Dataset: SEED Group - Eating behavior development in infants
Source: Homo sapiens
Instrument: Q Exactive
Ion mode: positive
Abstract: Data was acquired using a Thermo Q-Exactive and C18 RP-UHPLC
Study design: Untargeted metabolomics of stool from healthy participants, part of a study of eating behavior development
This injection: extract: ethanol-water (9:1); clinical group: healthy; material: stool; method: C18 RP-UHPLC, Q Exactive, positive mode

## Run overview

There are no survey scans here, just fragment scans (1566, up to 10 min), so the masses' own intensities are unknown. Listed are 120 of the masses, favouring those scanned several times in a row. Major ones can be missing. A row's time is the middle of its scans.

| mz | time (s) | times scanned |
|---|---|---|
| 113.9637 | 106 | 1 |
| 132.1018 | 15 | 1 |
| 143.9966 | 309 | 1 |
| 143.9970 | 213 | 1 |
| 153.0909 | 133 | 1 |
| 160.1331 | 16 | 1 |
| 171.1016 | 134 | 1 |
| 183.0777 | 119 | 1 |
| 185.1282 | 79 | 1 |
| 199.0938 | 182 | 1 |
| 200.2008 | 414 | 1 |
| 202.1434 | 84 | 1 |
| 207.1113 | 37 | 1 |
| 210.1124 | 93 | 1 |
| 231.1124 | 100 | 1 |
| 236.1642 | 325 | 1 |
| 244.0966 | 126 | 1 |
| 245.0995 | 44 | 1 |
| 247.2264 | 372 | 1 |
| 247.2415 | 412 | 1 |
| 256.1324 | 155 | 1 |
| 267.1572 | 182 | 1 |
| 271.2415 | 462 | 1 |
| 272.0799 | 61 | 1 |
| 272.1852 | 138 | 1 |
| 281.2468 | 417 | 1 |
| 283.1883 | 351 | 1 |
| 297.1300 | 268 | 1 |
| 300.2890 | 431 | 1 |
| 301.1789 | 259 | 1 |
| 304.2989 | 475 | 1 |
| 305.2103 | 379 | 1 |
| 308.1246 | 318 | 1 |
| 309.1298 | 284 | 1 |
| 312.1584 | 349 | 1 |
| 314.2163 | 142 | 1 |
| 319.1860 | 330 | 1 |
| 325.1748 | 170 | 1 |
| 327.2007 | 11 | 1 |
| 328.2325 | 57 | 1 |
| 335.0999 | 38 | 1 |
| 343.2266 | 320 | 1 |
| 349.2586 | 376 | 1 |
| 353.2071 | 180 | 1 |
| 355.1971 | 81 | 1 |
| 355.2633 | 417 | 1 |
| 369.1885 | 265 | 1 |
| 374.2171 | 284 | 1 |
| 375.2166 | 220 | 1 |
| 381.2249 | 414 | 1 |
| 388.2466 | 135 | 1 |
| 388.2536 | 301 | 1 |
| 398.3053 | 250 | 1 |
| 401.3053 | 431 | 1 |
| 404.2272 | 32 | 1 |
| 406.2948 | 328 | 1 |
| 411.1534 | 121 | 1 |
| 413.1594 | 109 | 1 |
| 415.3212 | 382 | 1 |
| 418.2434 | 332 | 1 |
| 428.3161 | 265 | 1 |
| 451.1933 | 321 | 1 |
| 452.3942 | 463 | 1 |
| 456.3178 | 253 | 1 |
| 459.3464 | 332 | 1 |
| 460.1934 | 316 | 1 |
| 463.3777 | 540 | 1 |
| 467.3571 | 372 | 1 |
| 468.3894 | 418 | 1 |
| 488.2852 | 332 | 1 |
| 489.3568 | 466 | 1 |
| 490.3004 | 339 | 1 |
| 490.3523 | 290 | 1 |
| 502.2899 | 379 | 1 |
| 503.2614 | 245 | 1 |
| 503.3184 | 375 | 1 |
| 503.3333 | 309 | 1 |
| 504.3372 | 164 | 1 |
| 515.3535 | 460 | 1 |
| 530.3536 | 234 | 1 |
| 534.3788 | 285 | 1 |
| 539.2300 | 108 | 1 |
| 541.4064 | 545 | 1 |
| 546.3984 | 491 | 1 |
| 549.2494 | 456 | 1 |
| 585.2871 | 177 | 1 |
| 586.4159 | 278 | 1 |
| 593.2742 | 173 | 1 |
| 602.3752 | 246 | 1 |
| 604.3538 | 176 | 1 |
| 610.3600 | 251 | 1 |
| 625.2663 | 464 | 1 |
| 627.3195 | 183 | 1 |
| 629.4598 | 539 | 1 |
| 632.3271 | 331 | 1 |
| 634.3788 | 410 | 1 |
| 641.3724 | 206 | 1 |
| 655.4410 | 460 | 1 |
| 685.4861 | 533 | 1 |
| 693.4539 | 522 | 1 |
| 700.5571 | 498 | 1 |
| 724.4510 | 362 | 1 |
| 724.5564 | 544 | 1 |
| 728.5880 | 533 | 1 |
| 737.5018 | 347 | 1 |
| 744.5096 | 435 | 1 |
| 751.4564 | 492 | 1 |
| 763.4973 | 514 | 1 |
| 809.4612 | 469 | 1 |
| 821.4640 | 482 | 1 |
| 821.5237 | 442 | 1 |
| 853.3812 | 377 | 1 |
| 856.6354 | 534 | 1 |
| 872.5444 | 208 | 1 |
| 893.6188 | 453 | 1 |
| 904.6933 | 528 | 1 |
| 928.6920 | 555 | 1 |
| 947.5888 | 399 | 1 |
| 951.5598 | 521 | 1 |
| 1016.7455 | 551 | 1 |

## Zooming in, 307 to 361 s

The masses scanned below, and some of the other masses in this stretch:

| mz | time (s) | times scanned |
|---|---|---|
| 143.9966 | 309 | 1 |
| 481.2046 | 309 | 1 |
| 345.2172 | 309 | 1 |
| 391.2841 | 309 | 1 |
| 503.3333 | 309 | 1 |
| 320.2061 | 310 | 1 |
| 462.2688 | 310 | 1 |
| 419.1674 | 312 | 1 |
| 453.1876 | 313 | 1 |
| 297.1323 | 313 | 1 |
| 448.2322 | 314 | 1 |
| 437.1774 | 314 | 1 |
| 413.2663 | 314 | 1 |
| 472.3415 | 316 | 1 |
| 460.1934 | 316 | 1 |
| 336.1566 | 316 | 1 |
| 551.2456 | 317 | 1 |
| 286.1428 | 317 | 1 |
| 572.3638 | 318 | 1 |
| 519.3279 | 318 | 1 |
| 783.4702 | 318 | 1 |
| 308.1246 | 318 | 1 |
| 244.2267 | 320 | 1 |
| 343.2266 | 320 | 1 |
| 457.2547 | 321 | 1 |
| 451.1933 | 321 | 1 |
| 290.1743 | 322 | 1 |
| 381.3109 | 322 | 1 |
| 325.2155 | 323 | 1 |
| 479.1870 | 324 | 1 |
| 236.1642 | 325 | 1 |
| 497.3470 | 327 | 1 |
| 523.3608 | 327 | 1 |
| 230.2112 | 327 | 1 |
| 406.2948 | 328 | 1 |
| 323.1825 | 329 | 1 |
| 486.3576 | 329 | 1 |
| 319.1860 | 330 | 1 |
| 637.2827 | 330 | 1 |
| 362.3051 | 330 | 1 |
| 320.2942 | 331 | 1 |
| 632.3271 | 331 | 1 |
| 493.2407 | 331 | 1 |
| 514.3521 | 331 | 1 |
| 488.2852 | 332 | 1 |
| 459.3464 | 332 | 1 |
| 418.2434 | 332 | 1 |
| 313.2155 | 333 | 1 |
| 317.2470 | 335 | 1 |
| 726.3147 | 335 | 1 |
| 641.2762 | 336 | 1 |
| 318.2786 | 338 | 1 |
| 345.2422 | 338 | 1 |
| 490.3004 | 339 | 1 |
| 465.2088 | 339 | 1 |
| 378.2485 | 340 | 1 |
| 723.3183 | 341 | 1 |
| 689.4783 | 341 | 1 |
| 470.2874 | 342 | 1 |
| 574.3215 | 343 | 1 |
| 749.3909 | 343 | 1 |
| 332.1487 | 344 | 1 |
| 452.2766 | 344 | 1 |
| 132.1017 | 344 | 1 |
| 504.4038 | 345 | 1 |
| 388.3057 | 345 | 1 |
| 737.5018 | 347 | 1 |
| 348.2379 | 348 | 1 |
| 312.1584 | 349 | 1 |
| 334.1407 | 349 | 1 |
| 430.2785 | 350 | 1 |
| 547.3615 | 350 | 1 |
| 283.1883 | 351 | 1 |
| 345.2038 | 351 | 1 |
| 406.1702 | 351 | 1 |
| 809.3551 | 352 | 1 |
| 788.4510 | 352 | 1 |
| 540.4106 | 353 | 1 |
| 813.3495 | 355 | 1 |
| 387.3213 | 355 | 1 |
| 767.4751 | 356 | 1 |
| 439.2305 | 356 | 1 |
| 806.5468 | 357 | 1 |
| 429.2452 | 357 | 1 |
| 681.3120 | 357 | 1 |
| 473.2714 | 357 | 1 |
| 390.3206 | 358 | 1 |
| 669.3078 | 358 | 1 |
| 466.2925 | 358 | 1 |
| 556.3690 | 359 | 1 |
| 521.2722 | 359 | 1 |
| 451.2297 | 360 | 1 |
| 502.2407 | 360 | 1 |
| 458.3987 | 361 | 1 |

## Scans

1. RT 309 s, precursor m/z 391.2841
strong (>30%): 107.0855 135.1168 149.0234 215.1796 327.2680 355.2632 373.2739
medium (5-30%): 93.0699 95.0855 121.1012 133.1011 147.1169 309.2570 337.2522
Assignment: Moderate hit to 12-Ketolithocholic acid, C1(=O)CC2C(CCC3CC(O)CCC32C)C2CCC(C(C)CCC(=O)O)C12C; C24H38O4 as [M+H]+. The formula is firmer than the structure.
Peak assignments:
- m/z 95.0855 C7H11+
- m/z 107.0855 C8H11+
- m/z 135.1168 C10H15+
- m/z 147.1169 C11H15+
- m/z 215.1796 C16H23+ loss of C8H16O4
- m/z 309.2570 C23H33+
- m/z 327.2680 C23H35O+ loss of CH2O2 + H2O
- m/z 337.2522 C24H33O+ loss of 3 H2O
- m/z 355.2632 C24H35O2+ loss of 2 H2O
- m/z 373.2739 C24H37O3+ loss of H2O

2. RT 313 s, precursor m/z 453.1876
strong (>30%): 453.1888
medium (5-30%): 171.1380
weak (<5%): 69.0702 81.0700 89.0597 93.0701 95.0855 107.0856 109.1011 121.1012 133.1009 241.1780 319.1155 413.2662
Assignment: Likely formula C24H30O7 ([M+Na]+, ion C24H30NaO7+). This ion alone may not settle the call.
Peak assignments:
- m/z 69.0702 C5H9+
- m/z 81.0700 C6H9+
- m/z 93.0701 C7H9+
- m/z 95.0855 C7H11+
- m/z 107.0856 C8H11+
- m/z 109.1011 C8H13+
- m/z 171.1380 C10H19O2+
- m/z 319.1155 C15H20NaO6+ loss of C9H10O
- m/z 453.1888 C24H30NaO7+ precursor

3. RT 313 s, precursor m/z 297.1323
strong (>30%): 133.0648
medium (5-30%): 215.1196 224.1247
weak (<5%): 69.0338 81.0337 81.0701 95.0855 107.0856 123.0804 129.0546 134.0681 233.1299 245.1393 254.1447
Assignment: Composition C15H21O6+; not identified further. May be an in-source fragment.
Peak assignments:
- m/z 133.0648 C9H9O+ loss of C6H12O5

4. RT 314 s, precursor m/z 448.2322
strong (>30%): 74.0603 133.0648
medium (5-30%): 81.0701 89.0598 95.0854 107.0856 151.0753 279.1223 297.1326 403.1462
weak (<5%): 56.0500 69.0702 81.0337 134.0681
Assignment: Elutes with scan 2, and together they fit one molecule, C24H30O7, as [M+Na]+ there and [M+NH4]+ here. So this ion is probably C24H34NO7+.
Peak assignments:
- m/z 69.0702 C5H9+
- m/z 81.0337 C5H5O+
- m/z 81.0701 C6H9+
- m/z 95.0854 C7H11+
- m/z 107.0856 C8H11+
- m/z 133.0648 C9H9O+
- m/z 151.0753 C9H11O2+
- m/z 279.1223 C15H19O5+ loss of C9H15NO2
- m/z 297.1326 C15H21O6+ loss of C9H13NO

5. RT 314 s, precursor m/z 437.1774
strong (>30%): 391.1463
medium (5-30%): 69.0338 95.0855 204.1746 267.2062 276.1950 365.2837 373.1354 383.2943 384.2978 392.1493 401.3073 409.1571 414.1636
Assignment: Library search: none. No confident formula. Small ions: 95.0855 C7H11+, 69.0338 C4H5O+.

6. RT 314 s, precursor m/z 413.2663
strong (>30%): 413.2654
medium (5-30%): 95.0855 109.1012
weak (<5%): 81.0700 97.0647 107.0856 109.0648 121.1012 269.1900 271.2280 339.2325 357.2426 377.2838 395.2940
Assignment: Comes out with scan 1, and the two masses fit one molecule, C24H38O4, as [M+H]+ there and [M+Na]+ here. That would make the ion C24H38NaO4+.
Candidates for C24H38O4 [M+Na]+, with the chance of each:
- 3a,7k-chenodeoxy-cholic-acid, CC(CCC(=O)O)C1CCC2C3C(=O)CC4CC(O)CCC4(C)C3CCC12C 9%
- CC(CCC(=O)O)C1CCC2C3CC(=O)C4CC(O)CCC4(C)C3CCC12C 9%
- 3alpha,12beta-Dihydroxy-5beta-chol-9(11)-en-24-oic Acid, CC(CCC(=O)O)C1CCC2C3CCC4CC(O)CCC4(C)C3=CC(O)C12C 3%
- none of these 79%
Peak assignments:
- m/z 81.0700 C6H9+
- m/z 95.0855 C7H11+
- m/z 97.0647 C6H9O+
- m/z 107.0856 C8H11+
- m/z 109.0648 C7H9O+
- m/z 109.1012 C8H13+
- m/z 269.1900 C19H25O+
- m/z 271.2280 C16H31O3+ loss of C8H7NaO
- m/z 339.2325 C23H31O2+
- m/z 357.2426 C23H33O3+
- m/z 413.2654 C24H38NaO4+ precursor

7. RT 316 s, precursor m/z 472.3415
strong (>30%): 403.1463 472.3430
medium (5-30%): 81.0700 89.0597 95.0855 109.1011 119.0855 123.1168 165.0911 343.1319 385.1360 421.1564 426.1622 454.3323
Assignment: Best ion formula, uncertain: C29H46NO4+.
Peak assignments:
- m/z 81.0700 C6H9+
- m/z 95.0855 C7H11+
- m/z 109.1011 C8H13+
- m/z 119.0855 C9H11+
- m/z 123.1168 C9H15+
- m/z 165.0911 C10H13O2+
- m/z 454.3323 C29H44NO3+ loss of H2O
- m/z 472.3430 C29H46NO4+ precursor

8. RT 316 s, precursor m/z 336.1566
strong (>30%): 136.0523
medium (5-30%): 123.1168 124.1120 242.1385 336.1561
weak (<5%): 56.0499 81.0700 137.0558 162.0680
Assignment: Best ion formula, uncertain: C15H27ClNO5+.
Candidates for C15H26ClNO5 [M+H]+, with the chance of each:
- CC1(C)CC(OC(=O)CCC(=O)O)CC(C)(C)N1OCCCl (in silico) 15%
- none of these 85%
Peak assignments:
- m/z 123.1168 C9H15+
- m/z 124.1120 C8H14N+
- m/z 136.0523 C5H11ClNO+
- m/z 242.1385 C12H20NO4+ loss of C3H7ClO
- m/z 336.1561 C15H27ClNO5+ precursor

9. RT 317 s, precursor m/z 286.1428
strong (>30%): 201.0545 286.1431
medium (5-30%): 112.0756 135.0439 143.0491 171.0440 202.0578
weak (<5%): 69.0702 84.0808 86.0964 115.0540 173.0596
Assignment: Level 2: Piperine | C17H19NO3 | [M+H]+ | c1(C=CC=CC(=O)N2CCCCC2)ccc2c(c1)OCO2. Compound class: Alkaloids and derivatives.
Peak assignments:
- m/z 69.0702 C5H9+
- m/z 84.0808 C5H10N+ tetrahydropyridinium (piperidine type)
- m/z 86.0964 C5H12N+ (piece *N1CCCCC1)
- m/z 112.0756 C6H10NO+ (piece *C(=O)N1CCCCC1)
- m/z 115.0540 C9H7+ loss of C8H13NO3
- m/z 135.0439 C8H7O2+ loss of C9H13NO
- m/z 143.0491 C10H7O+ loss of C7H13NO2
- m/z 171.0440 C11H7O2+ loss of C6H13NO
- m/z 173.0596 C11H9O2+ (piece *C=CC=Cc1ccc2c(c1)OCO2)
- m/z 201.0545 C12H9O3+ (piece *C(=O)C=CC=Cc1ccc2c(c1)OCO2)
- m/z 286.1431 C17H20NO3+ precursor

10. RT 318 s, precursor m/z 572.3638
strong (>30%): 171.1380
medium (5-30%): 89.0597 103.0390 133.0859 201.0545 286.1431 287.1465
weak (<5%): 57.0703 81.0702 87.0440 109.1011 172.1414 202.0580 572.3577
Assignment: Composition C26H54NO12+; not identified further. Class: Carboxylic acids and derivatives.
Peak assignments:
- m/z 87.0440 C4H7O2+
- m/z 89.0597 C4H9O2+
- m/z 103.0390 C4H7O3+
- m/z 171.1380 C10H19O2+
- m/z 201.0545 C12H9O3+
- m/z 286.1431 C17H20NO3+
- m/z 572.3577 C26H54NO12+ precursor

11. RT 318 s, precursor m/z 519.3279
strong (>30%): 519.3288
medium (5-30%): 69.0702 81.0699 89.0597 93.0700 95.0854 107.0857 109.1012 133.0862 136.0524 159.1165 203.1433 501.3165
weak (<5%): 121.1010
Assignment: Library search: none. Tentative formulas, best first: C28H48NaO7+ 0.18. Precursor loses H2O to 501.3165. Small ions: 159.1165 C12H15+, 109.1012 C8H13+, 107.0857 C8H11+, 95.0854 C7H11+, 93.0700 C7H9+, 89.0597 C4H9O2+, 81.0699 C6H9+, 69.0702 C5H9+. Possible markers: 89.0597 (polyethylene glycol unit).

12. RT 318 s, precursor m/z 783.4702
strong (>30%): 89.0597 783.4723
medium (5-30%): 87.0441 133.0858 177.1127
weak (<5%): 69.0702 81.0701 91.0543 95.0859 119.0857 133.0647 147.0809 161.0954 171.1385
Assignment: Tentatively CCCCCCCC(=O)OCCOCCOCCOCCOCCOCCOCCOCCOCCOCCOCCOCCOCCOCCO (C36H72O16, [M+Na]+). Class: Fatty Acyls. This ion alone may not settle the call.
Peak assignments:
- m/z 69.0702 C5H9+
- m/z 81.0701 C6H9+
- m/z 87.0441 C4H7O2+
- m/z 89.0597 C4H9O2+
- m/z 91.0543 C7H7+
- m/z 95.0859 C7H11+
- m/z 119.0857 C9H11+
- m/z 133.0647 C9H9O+
- m/z 147.0809 C10H11O+
- m/z 161.0954 C11H13O+
- m/z 171.1385 C10H19O2+
- m/z 177.1127 C8H17O4+
- m/z 783.4723 C36H72NaO16+ precursor

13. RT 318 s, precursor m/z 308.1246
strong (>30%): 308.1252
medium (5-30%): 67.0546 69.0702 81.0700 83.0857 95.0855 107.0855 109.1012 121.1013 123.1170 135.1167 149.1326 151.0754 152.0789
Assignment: Appears at about the same time as scan 9, and the two masses fit one molecule, C17H19NO3, as [M+H]+ there and [M+Na]+ here. From this scan alone: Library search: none. Tentative formulas, best first: C14H18N3O5+ 0.18. Small ions: 149.1326 C11H17+, 135.1167 C10H15+, 123.1170 C9H15+, 109.1012 C8H13+, 107.0855 C8H11+, 95.0855 C7H11+, 83.0857 C6H11+, 81.0700 C6H9+, 69.0702 C5H9+, 67.0546 C5H7+.

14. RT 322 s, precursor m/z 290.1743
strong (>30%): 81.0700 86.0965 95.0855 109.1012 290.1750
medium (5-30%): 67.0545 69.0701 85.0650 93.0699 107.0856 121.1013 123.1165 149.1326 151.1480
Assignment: Composition C17H24NO3+; not identified further.
Peak assignments:
- m/z 67.0545 C5H7+
- m/z 69.0701 C5H9+
- m/z 81.0700 C6H9+
- m/z 85.0650 C5H9O+
- m/z 86.0965 C5H12N+
- m/z 93.0699 C7H9+ loss of C10H15NO3
- m/z 95.0855 C7H11+ loss of C10H13NO3
- m/z 107.0856 C8H11+ loss of C9H13NO3
- m/z 109.1012 C8H13+ loss of C9H11NO3
- m/z 123.1165 C9H15+ loss of C8H9NO3
- m/z 149.1326 C11H17+ loss of C6H7NO3
- m/z 151.1480 C11H19+ loss of C6H5NO3
- m/z 290.1750 C17H24NO3+ precursor

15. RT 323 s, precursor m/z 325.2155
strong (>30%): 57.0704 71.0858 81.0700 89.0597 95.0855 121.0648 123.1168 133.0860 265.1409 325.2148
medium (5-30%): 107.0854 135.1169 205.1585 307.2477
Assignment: Composition C22H29O2+; not identified further.
Peak assignments:
- m/z 57.0704 C4H9+
- m/z 71.0858 C5H11+
- m/z 81.0700 C6H9+
- m/z 95.0855 C7H11+
- m/z 107.0854 C8H11+
- m/z 121.0648 C8H9O+
- m/z 123.1168 C9H15+
- m/z 135.1169 C10H15+ loss of C12H14O2
- m/z 205.1585 C14H21O+ loss of C8H8O
- m/z 325.2148 C22H29O2+ precursor

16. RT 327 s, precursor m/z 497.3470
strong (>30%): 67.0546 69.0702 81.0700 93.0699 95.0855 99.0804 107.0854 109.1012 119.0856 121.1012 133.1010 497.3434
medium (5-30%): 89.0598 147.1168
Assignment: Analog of Panuosterone (CC(C)C(C)(O)CC(O)C(C)(O)C1CCC2(O)C3=CC(=O)C4CC(O)C(O)CC4(C)C3CCC12C); mass difference +2.0157, +H2. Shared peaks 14, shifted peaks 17. Likely C28H48O7, observed as [M+H]+. The link is tentative.
Peak assignments:
- m/z 67.0546 C5H7+
- m/z 69.0702 C5H9+
- m/z 81.0700 C6H9+
- m/z 93.0699 C7H9+
- m/z 95.0855 C7H11+
- m/z 99.0804 C6H11O+
- m/z 107.0854 C8H11+
- m/z 109.1012 C8H13+
- m/z 119.0856 C9H11+
- m/z 147.1168 C11H15+
- m/z 497.3434 C28H49O7+ precursor

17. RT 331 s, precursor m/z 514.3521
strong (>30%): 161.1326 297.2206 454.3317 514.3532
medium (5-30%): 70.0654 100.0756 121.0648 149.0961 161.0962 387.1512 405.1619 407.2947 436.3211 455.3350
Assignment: Composition C31H48NO5+; not identified further.
Peak assignments:
- m/z 70.0654 C4H8N+
- m/z 100.0756 C5H10NO+
- m/z 121.0648 C8H9O+
- m/z 149.0961 C10H13O+
- m/z 161.0962 C11H13O+
- m/z 161.1326 C12H17+
- m/z 297.2206 C21H29O+
- m/z 407.2947 C28H39O2+ loss of C3H9NO3
- m/z 436.3211 C29H42NO2+ loss of C2H6O3
- m/z 454.3317 C29H44NO3+ loss of C2H4O2
- m/z 514.3532 C31H48NO5+ precursor

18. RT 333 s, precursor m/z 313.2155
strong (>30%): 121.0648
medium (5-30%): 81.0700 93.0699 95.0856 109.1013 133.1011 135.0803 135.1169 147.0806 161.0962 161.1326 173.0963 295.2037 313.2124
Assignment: Likely formula C21H28O2 ([M+H]+, ion C21H29O2+).
Candidates for C21H28O2 [M+H]+, with the chance of each:
- Delta(1)-progesterone, CC(=O)C1CCC2C3CCC4=CC(=O)C=CC4(C)C3CCC12C 48%
- CCCC12CCC3C(CCC4=CC(=O)C=CC43C)C1CCC2=O 5%
- 18-hydroxypregna-1,4,20-trien-3-one, C=CC1CCC2C3CCC4=CC(=O)C=CC4(C)C3CCC12CO 5%
- none of these 42%
Peak assignments:
- m/z 81.0700 C6H9+
- m/z 93.0699 C7H9+
- m/z 95.0856 C7H11+
- m/z 109.1013 C8H13+
- m/z 121.0648 C8H9O+ loss of C13H20O
- m/z 135.0803 C9H11O+ loss of C12H18O
- m/z 135.1169 C10H15+ loss of C11H14O2
- m/z 147.0806 C10H11O+ loss of C11H18O
- m/z 161.0962 C11H13O+ loss of C10H16O
- m/z 161.1326 C12H17+ loss of C9H12O2
- m/z 173.0963 C12H13O+ loss of C9H16O

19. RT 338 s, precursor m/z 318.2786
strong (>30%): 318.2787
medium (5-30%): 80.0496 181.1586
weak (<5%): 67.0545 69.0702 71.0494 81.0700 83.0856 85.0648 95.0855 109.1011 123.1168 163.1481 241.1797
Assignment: Composition C21H36NO+; not identified further.
Peak assignments:
- m/z 67.0545 C5H7+
- m/z 69.0702 C5H9+
- m/z 71.0494 C4H7O+
- m/z 80.0496 C5H6N+
- m/z 81.0700 C6H9+
- m/z 83.0856 C6H11+
- m/z 85.0648 C5H9O+
- m/z 95.0855 C7H11+
- m/z 109.1011 C8H13+
- m/z 123.1168 C9H15+ loss of C12H21NO
- m/z 163.1481 C12H19+ loss of C9H17NO
- m/z 181.1586 C12H21O+ loss of C9H15N
- m/z 318.2787 C21H36NO+ precursor

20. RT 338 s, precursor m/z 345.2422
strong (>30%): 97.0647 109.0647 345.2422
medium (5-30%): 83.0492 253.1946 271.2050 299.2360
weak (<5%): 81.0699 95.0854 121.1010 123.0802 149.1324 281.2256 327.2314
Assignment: Composition C22H33O3+; not identified further. Class: Steroids and steroid derivatives.
Peak assignments:
- m/z 83.0492 C5H7O+
- m/z 97.0647 C6H9O+
- m/z 109.0647 C7H9O+
- m/z 123.0802 C8H11O+
- m/z 149.1324 C11H17+ loss of C11H16O3
- m/z 253.1946 C19H25+ loss of C3H8O3
- m/z 271.2050 C19H27O+ loss of C3H6O2
- m/z 281.2256 C21H29+ loss of CH2O2 + H2O
- m/z 299.2360 C21H31O+ loss of CH2O2
- m/z 327.2314 C22H31O2+ loss of H2O
- m/z 345.2422 C22H33O3+ precursor

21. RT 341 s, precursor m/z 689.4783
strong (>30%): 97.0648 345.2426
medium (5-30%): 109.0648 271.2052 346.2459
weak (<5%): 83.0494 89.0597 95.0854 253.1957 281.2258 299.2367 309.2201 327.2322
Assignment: Best ion formula, uncertain: C44H65O6+.
Peak assignments:
- m/z 97.0648 C6H9O+
- m/z 109.0648 C7H9O+
- m/z 271.2052 C19H27O+
- m/z 299.2367 C21H31O+
- m/z 345.2426 C22H33O3+

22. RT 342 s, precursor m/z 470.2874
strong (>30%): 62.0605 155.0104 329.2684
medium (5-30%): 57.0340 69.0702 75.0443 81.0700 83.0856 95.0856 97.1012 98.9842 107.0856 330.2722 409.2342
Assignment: Tentatively the lipid LPE 16:0;O (C21H44NO8P, [M+H]+).
Peak assignments:
- m/z 57.0340 C3H5O+
- m/z 62.0605 C2H8NO+
- m/z 69.0702 C5H9+
- m/z 75.0443 C3H7O2+
- m/z 81.0700 C6H9+
- m/z 83.0856 C6H11+
- m/z 95.0856 C7H11+
- m/z 97.1012 C7H13+
- m/z 98.9842 H4O4P+
- m/z 107.0856 C8H11+
- m/z 155.0104 C3H8O5P+
- m/z 329.2684 C19H37O4+ loss of C2H8NO4P
- m/z 409.2342 C19H38O7P+ loss of C2H7NO

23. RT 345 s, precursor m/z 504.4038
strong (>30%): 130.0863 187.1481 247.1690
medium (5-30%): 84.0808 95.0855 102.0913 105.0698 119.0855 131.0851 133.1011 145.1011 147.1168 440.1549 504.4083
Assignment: Best ion formula, uncertain: C31H54NO4+.
Peak assignments:
- m/z 84.0808 C5H10N+
- m/z 95.0855 C7H11+
- m/z 102.0913 C5H12NO+
- m/z 105.0698 C8H9+
- m/z 119.0855 C9H11+
- m/z 130.0863 C6H12NO2+
- m/z 131.0851 C10H11+
- m/z 145.1011 C11H13+
- m/z 147.1168 C11H15+
- m/z 187.1481 C14H19+
- m/z 247.1690 C16H23O2+
- m/z 504.4083 C31H54NO4+ precursor

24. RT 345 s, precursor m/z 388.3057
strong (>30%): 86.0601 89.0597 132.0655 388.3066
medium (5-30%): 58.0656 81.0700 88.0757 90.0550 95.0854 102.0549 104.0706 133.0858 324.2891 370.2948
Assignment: Likely formula C21H41NO5 ([M+H]+, ion C21H42NO5+).
Peak assignments:
- m/z 58.0656 C3H8N+
- m/z 81.0700 C6H9+
- m/z 86.0601 C4H8NO+
- m/z 88.0757 C4H10NO+
- m/z 90.0550 C3H8NO2+
- m/z 95.0854 C7H11+
- m/z 102.0549 C4H8NO2+
- m/z 104.0706 C4H10NO2+
- m/z 132.0655 C5H10NO3+
- m/z 324.2891 C20H38NO2+ loss of CH2O2 + H2O
- m/z 370.2948 C21H40NO4+ loss of H2O
- m/z 388.3066 C21H42NO5+ precursor

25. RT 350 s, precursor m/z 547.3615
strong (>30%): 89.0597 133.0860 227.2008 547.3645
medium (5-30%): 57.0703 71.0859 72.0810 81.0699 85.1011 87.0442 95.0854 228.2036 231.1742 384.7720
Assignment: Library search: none. Tentative formulas, best first: C27H51N2O9+ 0.12. Small ions: 95.0854 C7H11+, 89.0597 C4H9O2+, 87.0442 C4H7O2+, 85.1011 C6H13+, 81.0699 C6H9+, 72.0810 C4H10N+, 71.0859 C5H11+, 57.0703 C4H9+. Possible markers: 89.0597 (polyethylene glycol unit).

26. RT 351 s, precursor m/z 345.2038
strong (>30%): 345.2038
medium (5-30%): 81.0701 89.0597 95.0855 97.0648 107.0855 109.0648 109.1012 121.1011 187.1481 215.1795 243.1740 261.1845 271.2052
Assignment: Best ion formula, uncertain: C19H30NaO4+.
Peak assignments:
- m/z 81.0701 C6H9+
- m/z 95.0855 C7H11+
- m/z 97.0648 C6H9O+
- m/z 107.0855 C8H11+
- m/z 109.0648 C7H9O+
- m/z 109.1012 C8H13+
- m/z 187.1481 C14H19+ loss of C5H11NaO4
- m/z 215.1795 C16H23+ loss of C3H7NaO4
- m/z 243.1740 C17H23O+
- m/z 261.1845 C17H25O2+ loss of C2H5NaO2
- m/z 271.2052 C19H27O+
- m/z 345.2038 C19H30NaO4+ precursor

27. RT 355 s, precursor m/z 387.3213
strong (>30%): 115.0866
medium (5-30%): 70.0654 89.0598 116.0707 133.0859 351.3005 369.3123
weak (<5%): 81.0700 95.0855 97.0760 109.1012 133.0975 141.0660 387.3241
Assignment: [M+H]+ of C21H42N2O4; a weak lead is 3-hydroxyhexadecanoyl ornithine, CCCCCCCCCCCCCC(O)CC(=O)NC(CCCN)C(=O)O or something close to it. Class: Carboxylic acids and derivatives.
Peak assignments:
- m/z 70.0654 C4H8N+
- m/z 115.0866 C5H11N2O+
- m/z 116.0707 C5H10NO2+
- m/z 351.3005 C21H39N2O2+ loss of 2 H2O
- m/z 369.3123 C21H41N2O3+ loss of H2O
- m/z 387.3241 C21H43N2O4+ precursor

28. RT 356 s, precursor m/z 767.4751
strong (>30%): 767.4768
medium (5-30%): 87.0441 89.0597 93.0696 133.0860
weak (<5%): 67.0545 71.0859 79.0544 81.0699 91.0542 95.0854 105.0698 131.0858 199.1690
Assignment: Likely formula C36H72O15 ([M+Na]+, ion C36H72NaO15+). A better scan would help confirm this.
Candidates for C36H72O15 [M+Na]+, with the chance of each:
- CCCCCCCCCC(=O)OCCOCCOCCOCCOCCOCCOCCOCCOCCOCCOCCOCCOCCO 38%
- none of these 62%
Peak assignments:
- m/z 67.0545 C5H7+
- m/z 71.0859 C5H11+
- m/z 79.0544 C6H7+
- m/z 81.0699 C6H9+
- m/z 87.0441 C4H7O2+
- m/z 89.0597 C4H9O2+
- m/z 91.0542 C7H7+
- m/z 93.0696 C7H9+
- m/z 95.0854 C7H11+
- m/z 105.0698 C8H9+
- m/z 131.0858 C10H11+
- m/z 199.1690 C12H23O2+
- m/z 767.4768 C36H72NaO15+ precursor

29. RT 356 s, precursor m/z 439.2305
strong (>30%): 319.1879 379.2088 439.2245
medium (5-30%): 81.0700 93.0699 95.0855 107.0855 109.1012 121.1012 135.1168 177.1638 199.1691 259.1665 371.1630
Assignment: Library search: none. Tentative formulas, best first: C21H36NaO8+ 0.22. Precursor loses C2H4O2 to 379.2088, C6H12O6 to 259.1665. Small ions: 135.1168 C10H15+, 109.1012 C8H13+, 107.0855 C8H11+, 95.0855 C7H11+, 93.0699 C7H9+, 81.0700 C6H9+.

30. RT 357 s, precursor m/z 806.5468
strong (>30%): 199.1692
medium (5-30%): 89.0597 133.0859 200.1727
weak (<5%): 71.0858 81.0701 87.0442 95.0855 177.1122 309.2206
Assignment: [M+NH4]+ of C38H76O16, probably CCCCCCCCCC(=O)OCCOCCOCCOCCOCCOCCOCCOCCOCCOCCOCCOCCOCCOCCO. Class: Fatty Acyls.
Candidates for C38H76O16 [M+NH4]+, with the chance of each:
- CCCCCCCCCC(=O)OCCOCCOCCOCCOCCOCCOCCOCCOCCOCCOCCOCCOCCOCCO 73%
- none of these 27%
Peak assignments:
- m/z 87.0442 C4H7O2+
- m/z 89.0597 C4H9O2+ (piece *CCOCCO)
- m/z 199.1692 C12H23O2+ (piece *CCOC(=O)CCCCCCCCC)
- m/z 309.2206 C22H29O+

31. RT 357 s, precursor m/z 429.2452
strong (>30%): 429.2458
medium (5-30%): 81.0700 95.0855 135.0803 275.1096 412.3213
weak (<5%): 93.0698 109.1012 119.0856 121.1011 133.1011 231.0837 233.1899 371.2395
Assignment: Tentatively CCCCCCCCCC(=O)OCCOCCOCCOCCOCC(=O)O (C20H38O8, [M+Na]+).
Candidates for C20H38O8 [M+Na]+, with the chance of each:
- CCCCCCCCCC(=O)OCCOCCOCCOCCOCC(=O)O 54%
- none of these 46%
Peak assignments:
- m/z 81.0700 C6H9+
- m/z 93.0698 C7H9+
- m/z 95.0855 C7H11+
- m/z 109.1012 C8H13+
- m/z 119.0856 C9H11+
- m/z 135.0803 C9H11O+
- m/z 231.0837 C8H16NaO6+ loss of C12H22O2
- m/z 233.1899 C16H25O+
- m/z 275.1096 C10H20NaO7+ loss of C10H18O
- m/z 371.2395 C18H36NaO6+ loss of C2H2O2
- m/z 429.2458 C20H38NaO8+ precursor

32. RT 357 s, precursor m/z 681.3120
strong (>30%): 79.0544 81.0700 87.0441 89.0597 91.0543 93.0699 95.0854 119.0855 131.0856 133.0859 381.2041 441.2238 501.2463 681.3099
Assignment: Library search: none. Tentative formulas, best first: C34H49O14+ 0.70. Top candidate: [M+H]+ of C34H48O14. Under C34H49O14+: assigned ions: 501.2463 C28H37O8+, 381.2041 C24H29O4+, 131.0856 C10H11+, 119.0855 C9H11+, 95.0854 C7H11+, 93.0699 C7H9+, 91.0543 C7H7+, 89.0597 C4H9O2+, 87.0441 C4H7O2+, 81.0700 C6H9+, 79.0544 C6H7+.

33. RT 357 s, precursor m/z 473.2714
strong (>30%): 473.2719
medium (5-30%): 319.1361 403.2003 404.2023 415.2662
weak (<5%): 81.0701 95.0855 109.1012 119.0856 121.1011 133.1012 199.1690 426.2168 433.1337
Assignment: Tentatively CCCCCCCCCC(=O)OCCOCCOCCOCCOCCOCC(=O)O (C22H42O9, [M+Na]+). A better scan would help confirm this.
Candidates for C22H42O9 [M+Na]+, with the chance of each:
- CCCCCCCCCC(=O)OCCOCCOCCOCCOCCOCC(=O)O 70%
- none of these 30%
Peak assignments:
- m/z 81.0701 C6H9+
- m/z 95.0855 C7H11+
- m/z 109.1012 C8H13+
- m/z 119.0856 C9H11+
- m/z 199.1690 C12H23O2+
- m/z 319.1361 C12H24NaO8+ loss of C10H18O
- m/z 415.2662 C20H40NaO7+ loss of C2H2O2
- m/z 473.2719 C22H42NaO9+ precursor

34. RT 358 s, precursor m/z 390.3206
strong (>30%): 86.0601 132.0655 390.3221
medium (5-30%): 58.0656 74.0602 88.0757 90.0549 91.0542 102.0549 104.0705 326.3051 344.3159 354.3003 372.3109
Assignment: Likely formula C21H43NO5 ([M+H]+, ion C21H44NO5+).
Candidates for C21H43NO5 [M+H]+, with the chance of each:
- CCCCCCCCCCCCCCC(O)C(O)C(CO)NC(C)C(=O)O (in silico) 18%
- none of these 82%
Peak assignments:
- m/z 58.0656 C3H8N+
- m/z 74.0602 C3H8NO+
- m/z 86.0601 C4H8NO+
- m/z 88.0757 C4H10NO+
- m/z 90.0549 C3H8NO2+
- m/z 91.0542 C7H7+
- m/z 102.0549 C4H8NO2+
- m/z 104.0705 C4H10NO2+
- m/z 132.0655 C5H10NO3+
- m/z 326.3051 C20H40NO2+ loss of CH2O2 + H2O
- m/z 344.3159 C20H42NO3+ loss of CH2O2
- m/z 354.3003 C21H40NO3+ loss of 2 H2O
- m/z 372.3109 C21H42NO4+ loss of H2O
- m/z 390.3221 C21H44NO5+ precursor

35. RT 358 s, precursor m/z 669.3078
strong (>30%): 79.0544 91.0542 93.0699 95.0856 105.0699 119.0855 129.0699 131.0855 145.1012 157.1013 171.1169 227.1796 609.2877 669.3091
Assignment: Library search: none. Tentative formulas, best first: C28H49N2O16+ 0.33. Precursor loses C2H4O2 to 609.2877. Small ions: 171.1169 C13H15+, 157.1013 C12H13+, 145.1012 C11H13+, 131.0855 C10H11+, 129.0699 C10H9+, 119.0855 C9H11+, 105.0699 C8H9+, 95.0856 C7H11+, 93.0699 C7H9+, 91.0542 C7H7+, 79.0544 C6H7+. Possible markers: 91.0542 (benzyl or tropylium).

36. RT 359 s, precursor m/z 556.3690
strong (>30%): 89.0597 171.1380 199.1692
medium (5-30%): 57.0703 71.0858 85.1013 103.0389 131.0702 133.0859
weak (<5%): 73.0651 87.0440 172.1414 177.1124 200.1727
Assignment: Tentatively CCCCCCCCCC(=O)OCCOCCOCCOCCOCCOCCOCCOCC(=O)O (C26H50O11, [M+NH4]+). Class: Carboxylic acids and derivatives.
Candidates for C26H50O11 [M+NH4]+, with the chance of each:
- CCCCCCCCCC(=O)OCCOCCOCCOCCOCCOCCOCCOCC(=O)O 60%
- none of these 40%
Peak assignments:
- m/z 57.0703 C4H9+
- m/z 71.0858 C5H11+
- m/z 85.1013 C6H13+
- m/z 89.0597 C4H9O2+
- m/z 103.0389 C4H7O3+
- m/z 131.0702 C6H11O3+
- m/z 171.1380 C10H19O2+
- m/z 199.1692 C12H23O2+

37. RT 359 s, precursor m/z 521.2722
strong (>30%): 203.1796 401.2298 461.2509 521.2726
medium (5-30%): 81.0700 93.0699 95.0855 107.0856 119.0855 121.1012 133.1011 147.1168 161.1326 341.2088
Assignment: Best ion formula, uncertain: C26H42NaO9+.
Peak assignments:
- m/z 81.0700 C6H9+
- m/z 93.0699 C7H9+
- m/z 95.0855 C7H11+
- m/z 107.0856 C8H11+
- m/z 119.0855 C9H11+
- m/z 147.1168 C11H15+
- m/z 161.1326 C12H17+
- m/z 203.1796 C15H23+
- m/z 341.2088 C20H30NaO3+ loss of C6H12O6
- m/z 401.2298 C22H34NaO5+ loss of C4H8O4
- m/z 461.2509 C24H38NaO7+ loss of C2H4O2
- m/z 521.2726 C26H42NaO9+ precursor

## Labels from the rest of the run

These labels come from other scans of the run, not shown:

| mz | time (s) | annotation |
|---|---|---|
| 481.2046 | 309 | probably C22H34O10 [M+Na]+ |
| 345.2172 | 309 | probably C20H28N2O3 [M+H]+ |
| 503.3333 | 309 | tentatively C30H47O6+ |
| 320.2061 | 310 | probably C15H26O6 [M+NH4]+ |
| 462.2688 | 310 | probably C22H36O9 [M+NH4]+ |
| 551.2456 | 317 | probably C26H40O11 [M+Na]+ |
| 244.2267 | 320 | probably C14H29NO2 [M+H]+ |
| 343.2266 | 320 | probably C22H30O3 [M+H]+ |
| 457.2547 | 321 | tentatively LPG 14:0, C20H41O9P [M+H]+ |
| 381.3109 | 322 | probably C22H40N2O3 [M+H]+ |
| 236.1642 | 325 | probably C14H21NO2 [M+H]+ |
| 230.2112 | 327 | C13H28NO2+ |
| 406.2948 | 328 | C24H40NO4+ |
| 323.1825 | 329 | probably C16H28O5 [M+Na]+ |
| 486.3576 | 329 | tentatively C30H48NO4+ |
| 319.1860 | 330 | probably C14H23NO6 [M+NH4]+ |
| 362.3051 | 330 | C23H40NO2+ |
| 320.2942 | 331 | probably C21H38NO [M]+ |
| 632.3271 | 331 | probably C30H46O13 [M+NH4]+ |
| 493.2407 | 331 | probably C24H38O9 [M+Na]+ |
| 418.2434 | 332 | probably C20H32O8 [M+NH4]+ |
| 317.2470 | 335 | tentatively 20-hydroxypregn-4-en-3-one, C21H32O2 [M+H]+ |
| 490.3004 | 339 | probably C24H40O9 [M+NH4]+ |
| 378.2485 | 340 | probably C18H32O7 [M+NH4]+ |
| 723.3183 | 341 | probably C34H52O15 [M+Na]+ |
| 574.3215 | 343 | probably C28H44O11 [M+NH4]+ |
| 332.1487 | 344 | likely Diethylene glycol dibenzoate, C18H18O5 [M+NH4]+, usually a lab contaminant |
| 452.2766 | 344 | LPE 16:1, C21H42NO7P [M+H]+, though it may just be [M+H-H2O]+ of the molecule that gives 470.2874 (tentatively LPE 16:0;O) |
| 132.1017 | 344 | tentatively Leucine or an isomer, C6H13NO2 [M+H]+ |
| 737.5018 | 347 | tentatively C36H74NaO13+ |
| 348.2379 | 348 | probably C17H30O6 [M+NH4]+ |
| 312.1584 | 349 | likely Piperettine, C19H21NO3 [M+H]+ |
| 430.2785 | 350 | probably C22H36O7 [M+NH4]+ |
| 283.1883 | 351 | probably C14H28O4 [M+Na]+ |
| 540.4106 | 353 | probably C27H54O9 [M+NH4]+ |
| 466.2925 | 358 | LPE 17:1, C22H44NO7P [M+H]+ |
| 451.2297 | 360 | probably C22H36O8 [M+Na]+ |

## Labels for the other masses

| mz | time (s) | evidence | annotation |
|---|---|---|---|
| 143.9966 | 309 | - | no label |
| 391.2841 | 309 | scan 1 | tentatively 12-Ketolithocholic acid or an isomer, C24H38O4 [M+H]+ |
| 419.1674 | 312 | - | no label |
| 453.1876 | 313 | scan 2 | probably C24H30O7 [M+Na]+ |
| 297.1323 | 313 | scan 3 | probably C15H21O6+ |
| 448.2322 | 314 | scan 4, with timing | probably [M+NH4]+ of the molecule that gives 453.1876 (C24H30O7) |
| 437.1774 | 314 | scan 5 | no label |
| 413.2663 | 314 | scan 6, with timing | probably [M+Na]+ of the molecule that gives 391.2841 (tentatively 12-Ketolithocholic acid or an isomer) |
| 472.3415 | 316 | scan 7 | tentatively C29H46NO4+ |
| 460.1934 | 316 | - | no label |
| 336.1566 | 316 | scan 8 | tentatively C15H27ClNO5+ |
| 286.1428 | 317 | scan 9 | putatively Piperine, C17H19NO3 [M+H]+ |
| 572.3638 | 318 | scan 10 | C26H54NO12+ |
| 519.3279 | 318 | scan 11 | no label |
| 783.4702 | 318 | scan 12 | tentatively CCCCCCCC(=O)OCCOCCOCCOCCOCCOCCOCCOCCOCCOCCOCCOCCOCCOCCO, C36H72O16 [M+Na]+, usually a lab contaminant |
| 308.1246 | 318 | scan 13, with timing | probably [M+Na]+ of the molecule that gives 286.1428 (putatively Piperine) |
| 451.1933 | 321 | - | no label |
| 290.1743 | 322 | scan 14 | C17H24NO3+ |
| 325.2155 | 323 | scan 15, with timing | probably [M+H-H2O]+ of the molecule that gives 343.2266 (C22H30O3) |
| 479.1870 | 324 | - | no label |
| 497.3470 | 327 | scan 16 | probably C28H48O7 [M+H]+ |
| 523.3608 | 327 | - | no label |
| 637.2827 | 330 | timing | probably [M+Na]+ of the molecule that gives 632.3271 (C30H46O13) |
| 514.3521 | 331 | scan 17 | C31H48NO5+ |
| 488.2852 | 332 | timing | probably [M+NH4]+ of the molecule that gives 493.2407 (C24H38O9) |
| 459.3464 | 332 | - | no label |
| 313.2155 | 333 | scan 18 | probably C21H28O2 [M+H]+ |
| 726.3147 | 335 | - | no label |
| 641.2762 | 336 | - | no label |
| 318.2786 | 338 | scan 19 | C21H36NO+ |
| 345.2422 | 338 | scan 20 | C22H33O3+ |
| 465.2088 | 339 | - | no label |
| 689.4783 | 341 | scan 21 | tentatively C44H65O6+ |
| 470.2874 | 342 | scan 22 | tentatively LPE 16:0;O, C21H44NO8P [M+H]+ |
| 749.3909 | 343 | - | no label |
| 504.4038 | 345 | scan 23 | tentatively C31H54NO4+ |
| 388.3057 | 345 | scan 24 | probably C21H41NO5 [M+H]+ |
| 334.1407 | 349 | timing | probably [M+Na]+ of the molecule that gives 312.1584 (likely Piperettine) |
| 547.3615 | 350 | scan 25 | no label |
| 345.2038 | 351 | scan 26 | tentatively C19H30NaO4+ |
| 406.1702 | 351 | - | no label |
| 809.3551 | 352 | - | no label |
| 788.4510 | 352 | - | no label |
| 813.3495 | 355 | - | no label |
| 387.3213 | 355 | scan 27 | tentatively 3-hydroxyhexadecanoyl ornithine or an isomer, C21H42N2O4 [M+H]+ |
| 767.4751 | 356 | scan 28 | probably C36H72O15 [M+Na]+ |
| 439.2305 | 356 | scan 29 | no label |
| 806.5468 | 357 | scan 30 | likely CCCCCCCCCC(=O)OCCOCCOCCOCCOCCOCCOCCOCCOCCOCCOCCOCCOCCOCCO, C38H76O16 [M+NH4]+, usually a lab contaminant |
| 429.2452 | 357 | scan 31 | tentatively CCCCCCCCCC(=O)OCCOCCOCCOCCOCC(=O)O, C20H38O8 [M+Na]+, usually a lab contaminant |
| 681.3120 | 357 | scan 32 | no label |
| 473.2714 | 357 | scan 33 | tentatively CCCCCCCCCC(=O)OCCOCCOCCOCCOCCOCC(=O)O, C22H42O9 [M+Na]+, usually a lab contaminant |
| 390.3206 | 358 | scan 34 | probably C21H43NO5 [M+H]+ |
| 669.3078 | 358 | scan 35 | no label |
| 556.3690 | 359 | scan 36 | tentatively CCCCCCCCCC(=O)OCCOCCOCCOCCOCCOCCOCCOCC(=O)O, C26H50O11 [M+NH4]+, usually a lab contaminant |
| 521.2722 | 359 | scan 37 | tentatively C26H42NaO9+ |
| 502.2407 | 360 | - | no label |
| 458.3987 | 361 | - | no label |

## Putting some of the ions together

- At 309 s, 2 masses probably come from one molecule, tentatively 12-Ketolithocholic acid or an isomer (C24H38O4): 391.2841 [M+H]+ and 413.2663 [M+Na]+.
- At 313 s, 2 masses probably come from one molecule, C24H30O7: 453.1876 [M+Na]+ and 448.2322 [M+NH4]+.
- At 317 s, 2 masses probably come from one molecule, putatively Piperine (C17H19NO3): 286.1428 [M+H]+ and 308.1246 [M+Na]+.
- At 320 s, 2 masses probably come from one molecule, C22H30O3: 343.2266 [M+H]+ and 325.2155 [M+H-H2O]+.
- At 331 s, 2 masses probably come from one molecule, C30H46O13: 632.3271 [M+NH4]+ and 637.2827 [M+Na]+.
- At 331 s, 2 masses probably come from one molecule, C24H38O9: 493.2407 [M+Na]+ and 488.2852 [M+NH4]+.
- At 349 s, 2 masses probably come from one molecule, likely Piperettine (C19H21NO3): 312.1584 [M+H]+ and 334.1407 [M+Na]+.